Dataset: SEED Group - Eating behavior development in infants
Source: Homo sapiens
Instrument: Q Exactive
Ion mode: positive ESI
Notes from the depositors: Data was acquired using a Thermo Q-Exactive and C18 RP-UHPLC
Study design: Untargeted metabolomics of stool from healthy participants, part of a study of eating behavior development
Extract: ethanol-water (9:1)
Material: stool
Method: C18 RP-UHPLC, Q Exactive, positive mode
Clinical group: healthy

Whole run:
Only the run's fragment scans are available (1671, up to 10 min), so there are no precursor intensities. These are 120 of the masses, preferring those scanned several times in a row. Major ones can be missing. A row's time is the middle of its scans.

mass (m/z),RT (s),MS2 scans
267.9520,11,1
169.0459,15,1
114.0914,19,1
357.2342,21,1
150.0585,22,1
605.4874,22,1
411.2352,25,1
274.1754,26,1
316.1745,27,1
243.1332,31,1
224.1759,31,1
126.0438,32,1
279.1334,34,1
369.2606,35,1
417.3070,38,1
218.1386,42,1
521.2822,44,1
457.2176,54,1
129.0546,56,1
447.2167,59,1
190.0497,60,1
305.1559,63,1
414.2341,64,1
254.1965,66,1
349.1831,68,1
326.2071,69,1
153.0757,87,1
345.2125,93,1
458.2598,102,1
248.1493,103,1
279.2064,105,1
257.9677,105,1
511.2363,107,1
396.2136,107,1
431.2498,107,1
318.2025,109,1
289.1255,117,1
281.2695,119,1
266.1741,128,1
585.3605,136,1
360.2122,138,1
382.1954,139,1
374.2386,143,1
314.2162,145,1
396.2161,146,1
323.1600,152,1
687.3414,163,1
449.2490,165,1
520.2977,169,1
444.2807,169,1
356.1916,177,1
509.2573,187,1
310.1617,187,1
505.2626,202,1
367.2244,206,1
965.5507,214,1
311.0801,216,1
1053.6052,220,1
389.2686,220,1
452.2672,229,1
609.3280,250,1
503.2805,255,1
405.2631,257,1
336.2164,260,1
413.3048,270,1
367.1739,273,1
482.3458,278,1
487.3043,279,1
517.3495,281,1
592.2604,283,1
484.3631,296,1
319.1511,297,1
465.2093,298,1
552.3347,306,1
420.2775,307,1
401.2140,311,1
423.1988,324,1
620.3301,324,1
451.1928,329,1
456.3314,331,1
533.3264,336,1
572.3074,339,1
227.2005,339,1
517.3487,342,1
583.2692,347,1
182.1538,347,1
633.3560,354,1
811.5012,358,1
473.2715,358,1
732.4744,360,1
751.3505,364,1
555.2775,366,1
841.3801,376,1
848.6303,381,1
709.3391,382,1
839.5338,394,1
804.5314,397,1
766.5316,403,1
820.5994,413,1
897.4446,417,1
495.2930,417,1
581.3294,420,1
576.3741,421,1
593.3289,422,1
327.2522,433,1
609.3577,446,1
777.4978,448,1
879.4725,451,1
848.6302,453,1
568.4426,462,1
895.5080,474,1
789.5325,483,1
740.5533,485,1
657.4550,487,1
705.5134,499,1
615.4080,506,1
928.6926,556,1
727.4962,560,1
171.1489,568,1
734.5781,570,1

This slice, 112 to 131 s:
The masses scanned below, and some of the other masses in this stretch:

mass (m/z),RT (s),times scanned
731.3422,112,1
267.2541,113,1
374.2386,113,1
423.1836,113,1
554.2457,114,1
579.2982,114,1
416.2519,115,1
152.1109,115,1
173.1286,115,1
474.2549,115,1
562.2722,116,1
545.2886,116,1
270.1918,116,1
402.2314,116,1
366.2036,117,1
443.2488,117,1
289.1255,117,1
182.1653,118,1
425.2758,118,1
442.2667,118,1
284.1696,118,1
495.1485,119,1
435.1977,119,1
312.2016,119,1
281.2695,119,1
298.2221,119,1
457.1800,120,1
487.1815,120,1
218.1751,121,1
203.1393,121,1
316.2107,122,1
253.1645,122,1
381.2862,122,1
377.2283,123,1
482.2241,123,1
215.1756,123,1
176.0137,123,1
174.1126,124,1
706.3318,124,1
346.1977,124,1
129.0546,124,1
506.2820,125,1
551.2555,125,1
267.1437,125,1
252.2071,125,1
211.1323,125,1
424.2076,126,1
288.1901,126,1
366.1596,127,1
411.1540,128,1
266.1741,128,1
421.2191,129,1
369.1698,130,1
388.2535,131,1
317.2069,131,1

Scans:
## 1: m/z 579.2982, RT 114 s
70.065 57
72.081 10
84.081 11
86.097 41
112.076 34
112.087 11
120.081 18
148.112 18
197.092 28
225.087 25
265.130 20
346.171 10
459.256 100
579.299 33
Low-mass fragments fit 148.112 C10H14N+, 120.081 C8H10N+, 86.097 C5H12N+, 84.081 C5H10N+, 72.081 C4H10N+, 70.065 C4H8N+. Often a marker: 120.081 (phenylalanine immonium), 86.097 (leucine or isoleucine immonium), 70.065 (proline immonium); isomers are possible.

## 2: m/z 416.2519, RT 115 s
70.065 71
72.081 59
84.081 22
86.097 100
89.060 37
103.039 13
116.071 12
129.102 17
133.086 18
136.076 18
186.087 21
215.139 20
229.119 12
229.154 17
C18H34N5O6+; most likely C18H33N5O6 as [M+H]+. No structure assigned. A better scan would help confirm this.
Assigned peaks: m/z 229.154 C11H21N2O3+; m/z 229.119 C10H17N2O4+; m/z 215.139 C10H19N2O3+; m/z 186.087 C7H12N3O3+; m/z 136.076 C8H10NO+; m/z 129.102 C6H13N2O+; m/z 116.071 C5H10NO2+; m/z 103.039 C4H7O3+; m/z 89.060 C4H9O2+; m/z 86.097 C5H12N+; m/z 84.081 C5H10N+; m/z 72.081 C4H10N+; m/z 70.065 C4H8N+

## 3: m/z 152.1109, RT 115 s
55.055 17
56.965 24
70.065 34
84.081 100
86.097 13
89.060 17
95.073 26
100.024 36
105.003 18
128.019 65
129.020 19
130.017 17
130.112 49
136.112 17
Unknown.

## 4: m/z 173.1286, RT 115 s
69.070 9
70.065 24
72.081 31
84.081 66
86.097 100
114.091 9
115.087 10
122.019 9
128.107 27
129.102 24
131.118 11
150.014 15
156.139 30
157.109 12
C8H17N2O2+; most likely C8H16N2O2 as [M+H]+. No structure assigned. Class: Carboxylic acids and derivatives.
Assigned peaks: m/z 131.118 C6H15N2O+; m/z 129.102 C6H13N2O+; m/z 128.107 C7H14NO+; m/z 115.087 C5H11N2O+; m/z 114.091 C6H12NO+; m/z 86.097 C5H12N+; m/z 84.081 C5H10N+; m/z 72.081 C4H10N+; m/z 70.065 C4H8N+; m/z 69.070 C5H9+

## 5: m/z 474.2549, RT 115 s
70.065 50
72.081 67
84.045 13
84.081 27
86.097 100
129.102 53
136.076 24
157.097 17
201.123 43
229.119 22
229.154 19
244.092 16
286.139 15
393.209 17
Best ion formula, uncertain: C20H36N5O8+.
Assigned peaks: m/z 286.139 C12H20N3O5+; m/z 244.092 C9H14N3O5+; m/z 229.154 C11H21N2O3+; m/z 229.119 C10H17N2O4+; m/z 201.123 C9H17N2O3+; m/z 157.097 C7H13N2O2+; m/z 136.076 C8H10NO+; m/z 129.102 C6H13N2O+; m/z 86.097 C5H12N+; m/z 84.081 C5H10N+; m/z 84.045 C4H6NO+; m/z 72.081 C4H10N+; m/z 70.065 C4H8N+

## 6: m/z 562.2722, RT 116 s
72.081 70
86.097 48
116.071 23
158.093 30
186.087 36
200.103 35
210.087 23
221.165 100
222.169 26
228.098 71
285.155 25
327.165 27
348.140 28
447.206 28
Low-mass fragments fit 116.071 C5H10NO2+, 86.097 C5H12N+, 72.081 C4H10N+. Often a marker: 86.097 (leucine or isoleucine immonium); isomers are possible.

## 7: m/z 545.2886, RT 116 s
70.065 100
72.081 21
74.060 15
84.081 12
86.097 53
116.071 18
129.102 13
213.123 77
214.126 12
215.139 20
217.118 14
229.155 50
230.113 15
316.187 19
Low-mass fragments fit 116.071 C5H10NO2+, 86.097 C5H12N+, 84.081 C5H10N+, 74.060 C3H8NO+, 72.081 C4H10N+, 70.065 C4H8N+. Often a marker: 86.097 (leucine or isoleucine immonium), 70.065 (proline immonium); isomers are possible. Candidate ion formulas, none certain: C26H45N2O8S+ 0.13.

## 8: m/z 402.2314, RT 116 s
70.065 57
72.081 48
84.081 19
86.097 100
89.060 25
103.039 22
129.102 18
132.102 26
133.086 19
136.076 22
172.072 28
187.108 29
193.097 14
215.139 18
Low-mass fragments fit 103.039 C4H7O3+, 89.060 C4H9O2+, 86.097 C5H12N+, 84.081 C5H10N+, 72.081 C4H10N+, 70.065 C4H8N+. Often a marker: 89.060 (polyethylene glycol unit), 86.097 (leucine or isoleucine immonium), 84.081 (lysine or pipecolate immonium); isomers are possible.

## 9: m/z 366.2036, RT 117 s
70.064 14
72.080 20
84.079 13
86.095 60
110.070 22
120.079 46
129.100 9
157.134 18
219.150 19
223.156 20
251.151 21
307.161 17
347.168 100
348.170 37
Composition C18H28N3O5+; not identified further. A better scan would help confirm this.

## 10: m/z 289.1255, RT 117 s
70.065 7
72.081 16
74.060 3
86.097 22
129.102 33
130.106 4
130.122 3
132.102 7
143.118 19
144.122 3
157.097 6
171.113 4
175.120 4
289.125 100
Low-mass fragments fit 86.097 C5H12N+, 74.060 C3H8NO+, 72.081 C4H10N+, 70.065 C4H8N+. Often a marker: 86.097 (leucine or isoleucine immonium), 70.065 (proline immonium); isomers are possible.

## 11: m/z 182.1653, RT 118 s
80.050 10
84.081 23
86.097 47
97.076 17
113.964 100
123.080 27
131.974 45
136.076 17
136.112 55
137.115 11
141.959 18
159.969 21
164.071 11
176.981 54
Low-mass fragments fit 136.112 C9H14N+, 97.076 C5H9N2+, 86.097 C5H12N+, 84.081 C5H10N+, 80.050 C5H6N+. Often a marker: 86.097 (leucine or isoleucine immonium), 84.081 (lysine or pipecolate immonium); isomers are possible.

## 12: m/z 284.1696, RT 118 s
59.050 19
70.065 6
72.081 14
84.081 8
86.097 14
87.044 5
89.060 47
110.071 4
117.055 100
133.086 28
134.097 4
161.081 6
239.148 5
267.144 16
Tentatively COC(=O)COCCOCCOCCOCCO (C11H22O7, [M+NH4]+).
Possible structures for C11H22O7 [M+NH4]+ (probability): 65% COC(=O)COCCOCCOCCOCCO; 35% not listed
Assigned peaks: m/z 267.144 C11H23O7+; m/z 239.148 C10H23O6+; m/z 117.055 C5H9O3+; m/z 89.060 C4H9O2+; m/z 87.044 C4H7O2+; m/z 59.050 C3H7O+

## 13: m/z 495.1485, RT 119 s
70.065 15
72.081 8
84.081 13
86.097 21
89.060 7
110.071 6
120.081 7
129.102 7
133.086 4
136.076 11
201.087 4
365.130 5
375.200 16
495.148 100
Low-mass fragments fit 120.081 C8H10N+, 89.060 C4H9O2+, 86.097 C5H12N+, 84.081 C5H10N+, 72.081 C4H10N+, 70.065 C4H8N+. Often a marker: 120.081 (phenylalanine immonium), 89.060 (polyethylene glycol unit), 86.097 (leucine or isoleucine immonium); isomers are possible.

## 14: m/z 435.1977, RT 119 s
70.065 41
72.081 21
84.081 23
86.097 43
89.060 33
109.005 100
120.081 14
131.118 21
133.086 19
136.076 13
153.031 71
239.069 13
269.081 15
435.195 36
Low-mass fragments fit 136.076 C8H10NO+, 120.081 C8H10N+, 89.060 C4H9O2+, 86.097 C5H12N+, 84.081 C5H10N+, 72.081 C4H10N+, 70.065 C4H8N+. Often a marker: 89.060 (polyethylene glycol unit), 86.097 (leucine or isoleucine immonium), 84.081 (lysine or pipecolate immonium); isomers are possible.

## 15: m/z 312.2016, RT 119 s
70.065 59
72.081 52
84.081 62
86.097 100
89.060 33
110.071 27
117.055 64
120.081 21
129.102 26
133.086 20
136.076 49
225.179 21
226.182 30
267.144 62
Best ion formula, uncertain: C13H30NO7+. A better scan would help confirm this.
Assigned peaks: m/z 267.144 C11H23O7+; m/z 117.055 C5H9O3+; m/z 89.060 C4H9O2+

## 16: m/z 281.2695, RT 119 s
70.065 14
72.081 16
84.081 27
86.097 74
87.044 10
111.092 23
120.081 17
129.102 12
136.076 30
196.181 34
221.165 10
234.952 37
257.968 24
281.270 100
Low-mass fragments fit 111.092 C6H11N2+, 86.097 C5H12N+, 84.081 C5H10N+, 72.081 C4H10N+, 70.065 C4H8N+. Often a marker: 86.097 (leucine or isoleucine immonium), 84.081 (lysine or pipecolate immonium), 70.065 (proline immonium); isomers are possible.

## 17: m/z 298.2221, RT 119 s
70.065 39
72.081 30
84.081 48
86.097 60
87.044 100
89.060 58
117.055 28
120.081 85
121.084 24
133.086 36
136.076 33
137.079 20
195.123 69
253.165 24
Best ion formula, uncertain: C13H32NO6+. The call may need more than this one scan.
Assigned peaks: m/z 253.165 C11H25O6+; m/z 195.123 C8H19O5+; m/z 117.055 C5H9O3+; m/z 89.060 C4H9O2+; m/z 87.044 C4H7O2+

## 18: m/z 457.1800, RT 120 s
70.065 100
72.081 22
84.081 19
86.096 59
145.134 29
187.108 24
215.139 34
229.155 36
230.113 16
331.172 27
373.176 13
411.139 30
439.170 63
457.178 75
Precursor loses H2O to 439.170, C2H6O to 411.139. Low-mass fragments fit 86.096 C5H12N+, 84.081 C5H10N+, 72.081 C4H10N+, 70.065 C4H8N+. Often a marker: 86.096 (leucine or isoleucine immonium), 84.081 (lysine or pipecolate immonium), 70.065 (proline immonium); isomers are possible.

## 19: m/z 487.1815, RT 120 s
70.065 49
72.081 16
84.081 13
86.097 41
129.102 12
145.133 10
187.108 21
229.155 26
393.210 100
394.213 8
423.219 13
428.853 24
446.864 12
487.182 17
Low-mass fragments fit 86.097 C5H12N+, 84.081 C5H10N+, 72.081 C4H10N+, 70.065 C4H8N+. Often a marker: 86.097 (leucine or isoleucine immonium), 70.065 (proline immonium); isomers are possible.

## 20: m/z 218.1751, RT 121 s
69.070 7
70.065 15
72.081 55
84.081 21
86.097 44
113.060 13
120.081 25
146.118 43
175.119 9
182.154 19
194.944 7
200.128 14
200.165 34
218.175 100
C11H24NO3+; most likely C11H23NO3 as [M+H]+. No structure assigned.
Assigned peaks: m/z 218.175 C11H24NO3+ (precursor); m/z 200.165 C11H22NO2+; m/z 182.154 C11H20NO+; m/z 146.118 C7H16NO2+; m/z 120.081 C8H10N+; m/z 113.060 C6H9O2+; m/z 86.097 C5H12N+; m/z 84.081 C5H10N+; m/z 72.081 C4H10N+; m/z 70.065 C4H8N+; m/z 69.070 C5H9+

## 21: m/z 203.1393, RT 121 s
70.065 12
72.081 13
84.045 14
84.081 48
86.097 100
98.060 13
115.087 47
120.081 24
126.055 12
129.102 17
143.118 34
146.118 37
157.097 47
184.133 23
C9H19N2O3+; most likely C9H18N2O3 as [M+H]+. No structure assigned. Class: Carboxylic acids and derivatives. A better scan would help confirm this.
Assigned peaks: m/z 157.097 C7H13N2O2+; m/z 146.118 C7H16NO2+; m/z 143.118 C7H15N2O+; m/z 129.102 C6H13N2O+; m/z 126.055 C6H8NO2+; m/z 120.081 C8H10N+; m/z 115.087 C5H11N2O+; m/z 98.060 C5H8NO+; m/z 86.097 C5H12N+; m/z 84.081 C5H10N+; m/z 84.045 C4H6NO+; m/z 72.081 C4H10N+; m/z 70.065 C4H8N+

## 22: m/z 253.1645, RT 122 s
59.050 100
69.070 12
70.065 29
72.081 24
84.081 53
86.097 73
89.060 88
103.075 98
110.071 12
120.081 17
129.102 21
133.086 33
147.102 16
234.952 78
Low-mass fragments fit 120.081 C8H10N+, 89.060 C4H9O2+, 86.097 C5H12N+, 84.081 C5H10N+, 72.081 C4H10N+, 70.065 C4H8N+, 59.050 C3H7O+. Often a marker: 120.081 (phenylalanine immonium), 89.060 (polyethylene glycol unit), 86.097 (leucine or isoleucine immonium); isomers are possible.

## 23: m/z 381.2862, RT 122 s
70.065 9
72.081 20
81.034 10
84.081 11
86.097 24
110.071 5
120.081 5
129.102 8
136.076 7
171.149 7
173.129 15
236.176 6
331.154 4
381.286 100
Low-mass fragments fit 120.081 C8H10N+, 86.097 C5H12N+, 84.081 C5H10N+, 81.034 C5H5O+, 72.081 C4H10N+, 70.065 C4H8N+. Often a marker: 120.081 (phenylalanine immonium), 86.097 (leucine or isoleucine immonium), 84.081 (lysine or pipecolate immonium); isomers are possible. Candidate ion formulas, none certain: C20H37N4O3+ 0.24.

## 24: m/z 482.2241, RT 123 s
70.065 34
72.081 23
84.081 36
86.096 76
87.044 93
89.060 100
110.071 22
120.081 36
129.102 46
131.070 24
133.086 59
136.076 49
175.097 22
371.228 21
Low-mass fragments fit 136.076 C8H10NO+, 120.081 C8H10N+, 89.060 C4H9O2+, 87.044 C4H7O2+, 86.096 C5H12N+, 84.081 C5H10N+, 72.081 C4H10N+, 70.065 C4H8N+. Often a marker: 136.076 (tyrosine immonium), 120.081 (phenylalanine immonium), 89.060 (polyethylene glycol unit); isomers are possible.

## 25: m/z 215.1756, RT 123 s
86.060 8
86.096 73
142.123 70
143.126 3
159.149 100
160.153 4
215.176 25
[M+H]+ of C11H22N2O2, probably N-[5-(propanoylamino)pentyl]propanamide, CCC(=O)NCCCCCNC(=O)CC. Class: Carboxylic acids and derivatives.
Possible structures for C11H22N2O2 [M+H]+ (probability): 74% N-[5-(propanoylamino)pentyl]propanamide, CCC(=O)NCCCCCNC(=O)CC; 26% not listed
Assigned peaks: m/z 215.176 C11H23N2O2+ (precursor); m/z 159.149 C8H19N2O+; m/z 142.123 C8H16NO+; m/z 86.096 C5H12N+; m/z 86.060 C4H8NO+

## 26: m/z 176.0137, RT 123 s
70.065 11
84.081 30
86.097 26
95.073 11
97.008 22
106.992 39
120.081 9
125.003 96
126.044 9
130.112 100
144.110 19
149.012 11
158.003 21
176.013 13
Reads as calcium adduct ion (CaC8H8O2+).

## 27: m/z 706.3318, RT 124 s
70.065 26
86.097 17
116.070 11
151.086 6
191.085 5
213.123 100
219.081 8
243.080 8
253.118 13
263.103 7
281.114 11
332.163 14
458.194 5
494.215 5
Low-mass fragments fit 116.070 C5H10NO2+, 86.097 C5H12N+, 70.065 C4H8N+. Often a marker: 86.097 (leucine or isoleucine immonium), 70.065 (proline immonium); isomers are possible.

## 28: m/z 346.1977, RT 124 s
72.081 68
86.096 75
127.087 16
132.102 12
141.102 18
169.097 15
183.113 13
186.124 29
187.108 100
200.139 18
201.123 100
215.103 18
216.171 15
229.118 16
Tentatively Asp-Leu-Val, CC(C)CC(NC(=O)C(N)CC(=O)O)C(=O)NC(C(=O)O)C(C)C or a related isomer (C15H27N3O6, [M+H]+).
Possible structures for C15H27N3O6 [M+H]+ (probability): 8% Asp-Leu-Val, CC(C)CC(NC(=O)C(N)CC(=O)O)C(=O)NC(C(=O)O)C(C)C; 7% Asp-Ile-Val, CCC(C)C(NC(=O)C(N)CC(=O)O)C(=O)NC(C(=O)O)C(C)C; 85% not listed
Assigned peaks: m/z 229.118 C10H17N2O4+; m/z 216.171 C10H22N3O2+; m/z 215.103 C9H15N2O4+; m/z 201.123 C9H17N2O3+; m/z 200.139 C9H18N3O2+; m/z 187.108 C8H15N2O3+; m/z 186.124 C8H16N3O2+; m/z 183.113 C9H15N2O2+; m/z 169.097 C8H13N2O2+; m/z 141.102 C7H13N2O+; m/z 132.102 C6H14NO2+; m/z 127.087 C6H11N2O+; m/z 86.096 C5H12N+; m/z 72.081 C4H10N+

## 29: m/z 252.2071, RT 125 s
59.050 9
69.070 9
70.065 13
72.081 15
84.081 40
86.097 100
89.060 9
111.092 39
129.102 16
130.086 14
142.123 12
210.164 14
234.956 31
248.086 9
Low-mass fragments fit 111.092 C6H11N2+, 86.097 C5H12N+, 84.081 C5H10N+, 72.081 C4H10N+, 70.065 C4H8N+, 69.070 C5H9+, 59.050 C3H7O+. Often a marker: 86.097 (leucine or isoleucine immonium), 84.081 (lysine or pipecolate immonium); isomers are possible. Candidate ion formulas, none certain: C14H26N3O+ 0.09.

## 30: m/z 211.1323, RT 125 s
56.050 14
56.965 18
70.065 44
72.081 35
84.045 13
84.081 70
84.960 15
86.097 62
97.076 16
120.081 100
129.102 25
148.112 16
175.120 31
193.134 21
Low-mass fragments fit 148.112 C10H14N+, 86.097 C5H12N+, 72.081 C4H10N+. Often a marker: 86.097 (leucine or isoleucine immonium); isomers are possible.

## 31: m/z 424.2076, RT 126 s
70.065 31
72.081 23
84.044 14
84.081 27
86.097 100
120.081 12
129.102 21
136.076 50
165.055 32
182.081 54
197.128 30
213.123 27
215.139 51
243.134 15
Tentatively Glu-Leu-Tyr, CC(C)CC(NC(=O)C(N)CCC(=O)O)C(=O)NC(Cc1ccc(O)cc1)C(=O)O or a related isomer (C20H29N3O7, [M+H]+). Class: Polypeptides.
Possible structures for C20H29N3O7 [M+H]+ (probability): 7% Glu-Leu-Tyr, CC(C)CC(NC(=O)C(N)CCC(=O)O)C(=O)NC(Cc1ccc(O)cc1)C(=O)O; 5% Leu-Glu-Tyr, CC(C)CC(N)C(=O)NC(CCC(=O)O)C(=O)NC(Cc1ccc(O)cc1)C(=O)O; 4% Glu-Ile-Tyr, CCC(C)C(NC(=O)C(N)CCC(=O)O)C(=O)NC(Cc1ccc(O)cc1)C(=O)O; 3% Ile-Glu-Tyr, CCC(C)C(N)C(=O)NC(CCC(=O)O)C(=O)NC(Cc1ccc(O)cc1)C(=O)O; 81% not listed
Assigned peaks: m/z 243.134 C11H19N2O4+; m/z 215.139 C10H19N2O3+; m/z 213.123 C10H17N2O3+; m/z 197.128 C10H17N2O2+; m/z 182.081 C9H12NO3+; m/z 165.055 C9H9O3+; m/z 136.076 C8H10NO+; m/z 129.102 C6H13N2O+; m/z 120.081 C8H10N+; m/z 86.097 C5H12N+; m/z 84.081 C5H10N+; m/z 84.044 C4H6NO+; m/z 72.081 C4H10N+; m/z 70.065 C4H8N+

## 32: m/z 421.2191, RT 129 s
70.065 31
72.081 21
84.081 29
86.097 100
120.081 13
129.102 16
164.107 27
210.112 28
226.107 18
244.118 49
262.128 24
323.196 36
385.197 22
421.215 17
C18H33N2O9+; most likely C18H32N2O9 as [M+H]+. No structure assigned. Class: Carboxylic acids and derivatives.
Assigned peaks: m/z 421.215 C18H33N2O9+ (precursor); m/z 385.197 C18H29N2O7+; m/z 323.196 C17H27N2O4+; m/z 262.128 C11H20NO6+; m/z 244.118 C11H18NO5+; m/z 226.107 C11H16NO4+; m/z 210.112 C11H16NO3+; m/z 164.107 C10H14NO+; m/z 129.102 C6H13N2O+; m/z 120.081 C8H10N+; m/z 86.097 C5H12N+; m/z 84.081 C5H10N+; m/z 72.081 C4H10N+; m/z 70.065 C4H8N+

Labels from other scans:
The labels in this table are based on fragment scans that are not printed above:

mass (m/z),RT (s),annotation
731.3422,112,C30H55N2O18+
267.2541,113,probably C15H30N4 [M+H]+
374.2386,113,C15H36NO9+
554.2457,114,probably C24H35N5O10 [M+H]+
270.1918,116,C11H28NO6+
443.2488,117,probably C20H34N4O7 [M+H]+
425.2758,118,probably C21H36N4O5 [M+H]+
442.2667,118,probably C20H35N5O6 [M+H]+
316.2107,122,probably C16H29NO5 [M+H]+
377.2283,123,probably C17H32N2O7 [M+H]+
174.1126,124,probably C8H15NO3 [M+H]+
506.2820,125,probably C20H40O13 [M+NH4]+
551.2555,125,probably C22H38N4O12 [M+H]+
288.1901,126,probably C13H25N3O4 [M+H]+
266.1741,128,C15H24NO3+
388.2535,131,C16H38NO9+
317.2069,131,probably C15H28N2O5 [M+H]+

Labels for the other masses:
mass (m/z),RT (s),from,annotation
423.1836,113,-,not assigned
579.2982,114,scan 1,not assigned
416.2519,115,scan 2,probably C18H33N5O6 [M+H]+
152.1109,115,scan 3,not assigned
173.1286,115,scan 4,probably C8H16N2O2 [M+H]+
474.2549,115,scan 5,tentatively C20H36N5O8+
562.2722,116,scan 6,not assigned
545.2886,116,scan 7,not assigned
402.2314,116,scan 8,not assigned
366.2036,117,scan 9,probably C18H28N3O5+
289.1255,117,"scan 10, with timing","probably [M+Na]+ of the molecule that gives 284.1696 (tentatively COC(=O)COCCOCCOCCOCCO), usually a lab contaminant"
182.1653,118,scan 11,not assigned
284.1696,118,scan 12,"tentatively COC(=O)COCCOCCOCCOCCO, C11H22O7 [M+NH4]+, usually a lab contaminant"
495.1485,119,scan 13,not assigned
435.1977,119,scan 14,not assigned
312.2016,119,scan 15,tentatively C13H30NO7+
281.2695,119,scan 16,not assigned
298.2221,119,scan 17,tentatively C13H32NO6+
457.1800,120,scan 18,not assigned
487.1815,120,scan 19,not assigned
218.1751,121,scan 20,probably C11H23NO3 [M+H]+
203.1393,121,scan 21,probably C9H18N2O3 [M+H]+
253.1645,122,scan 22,not assigned
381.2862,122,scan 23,not assigned
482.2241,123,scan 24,not assigned
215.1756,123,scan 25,"likely N-[5-(propanoylamino)pentyl]propanamide, C11H22N2O2 [M+H]+, usually a lab contaminant"
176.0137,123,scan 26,probably a calcium adduct ion
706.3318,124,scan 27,not assigned
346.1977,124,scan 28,"tentatively Asp-Leu-Val or an isomer, C15H27N3O6 [M+H]+"
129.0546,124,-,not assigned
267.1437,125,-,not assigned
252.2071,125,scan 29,not assigned
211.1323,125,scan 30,not assigned
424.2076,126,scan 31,"tentatively Glu-Leu-Tyr or an isomer, C20H29N3O7 [M+H]+"
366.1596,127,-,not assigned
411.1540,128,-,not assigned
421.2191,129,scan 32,probably C18H32N2O9 [M+H]+
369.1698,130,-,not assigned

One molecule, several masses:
- At 118 s, 2 masses probably come from one molecule, tentatively COC(=O)COCCOCCOCCOCCO (C11H22O7), usually a lab contaminant: 284.1696 [M+NH4]+ and 289.1255 [M+Na]+.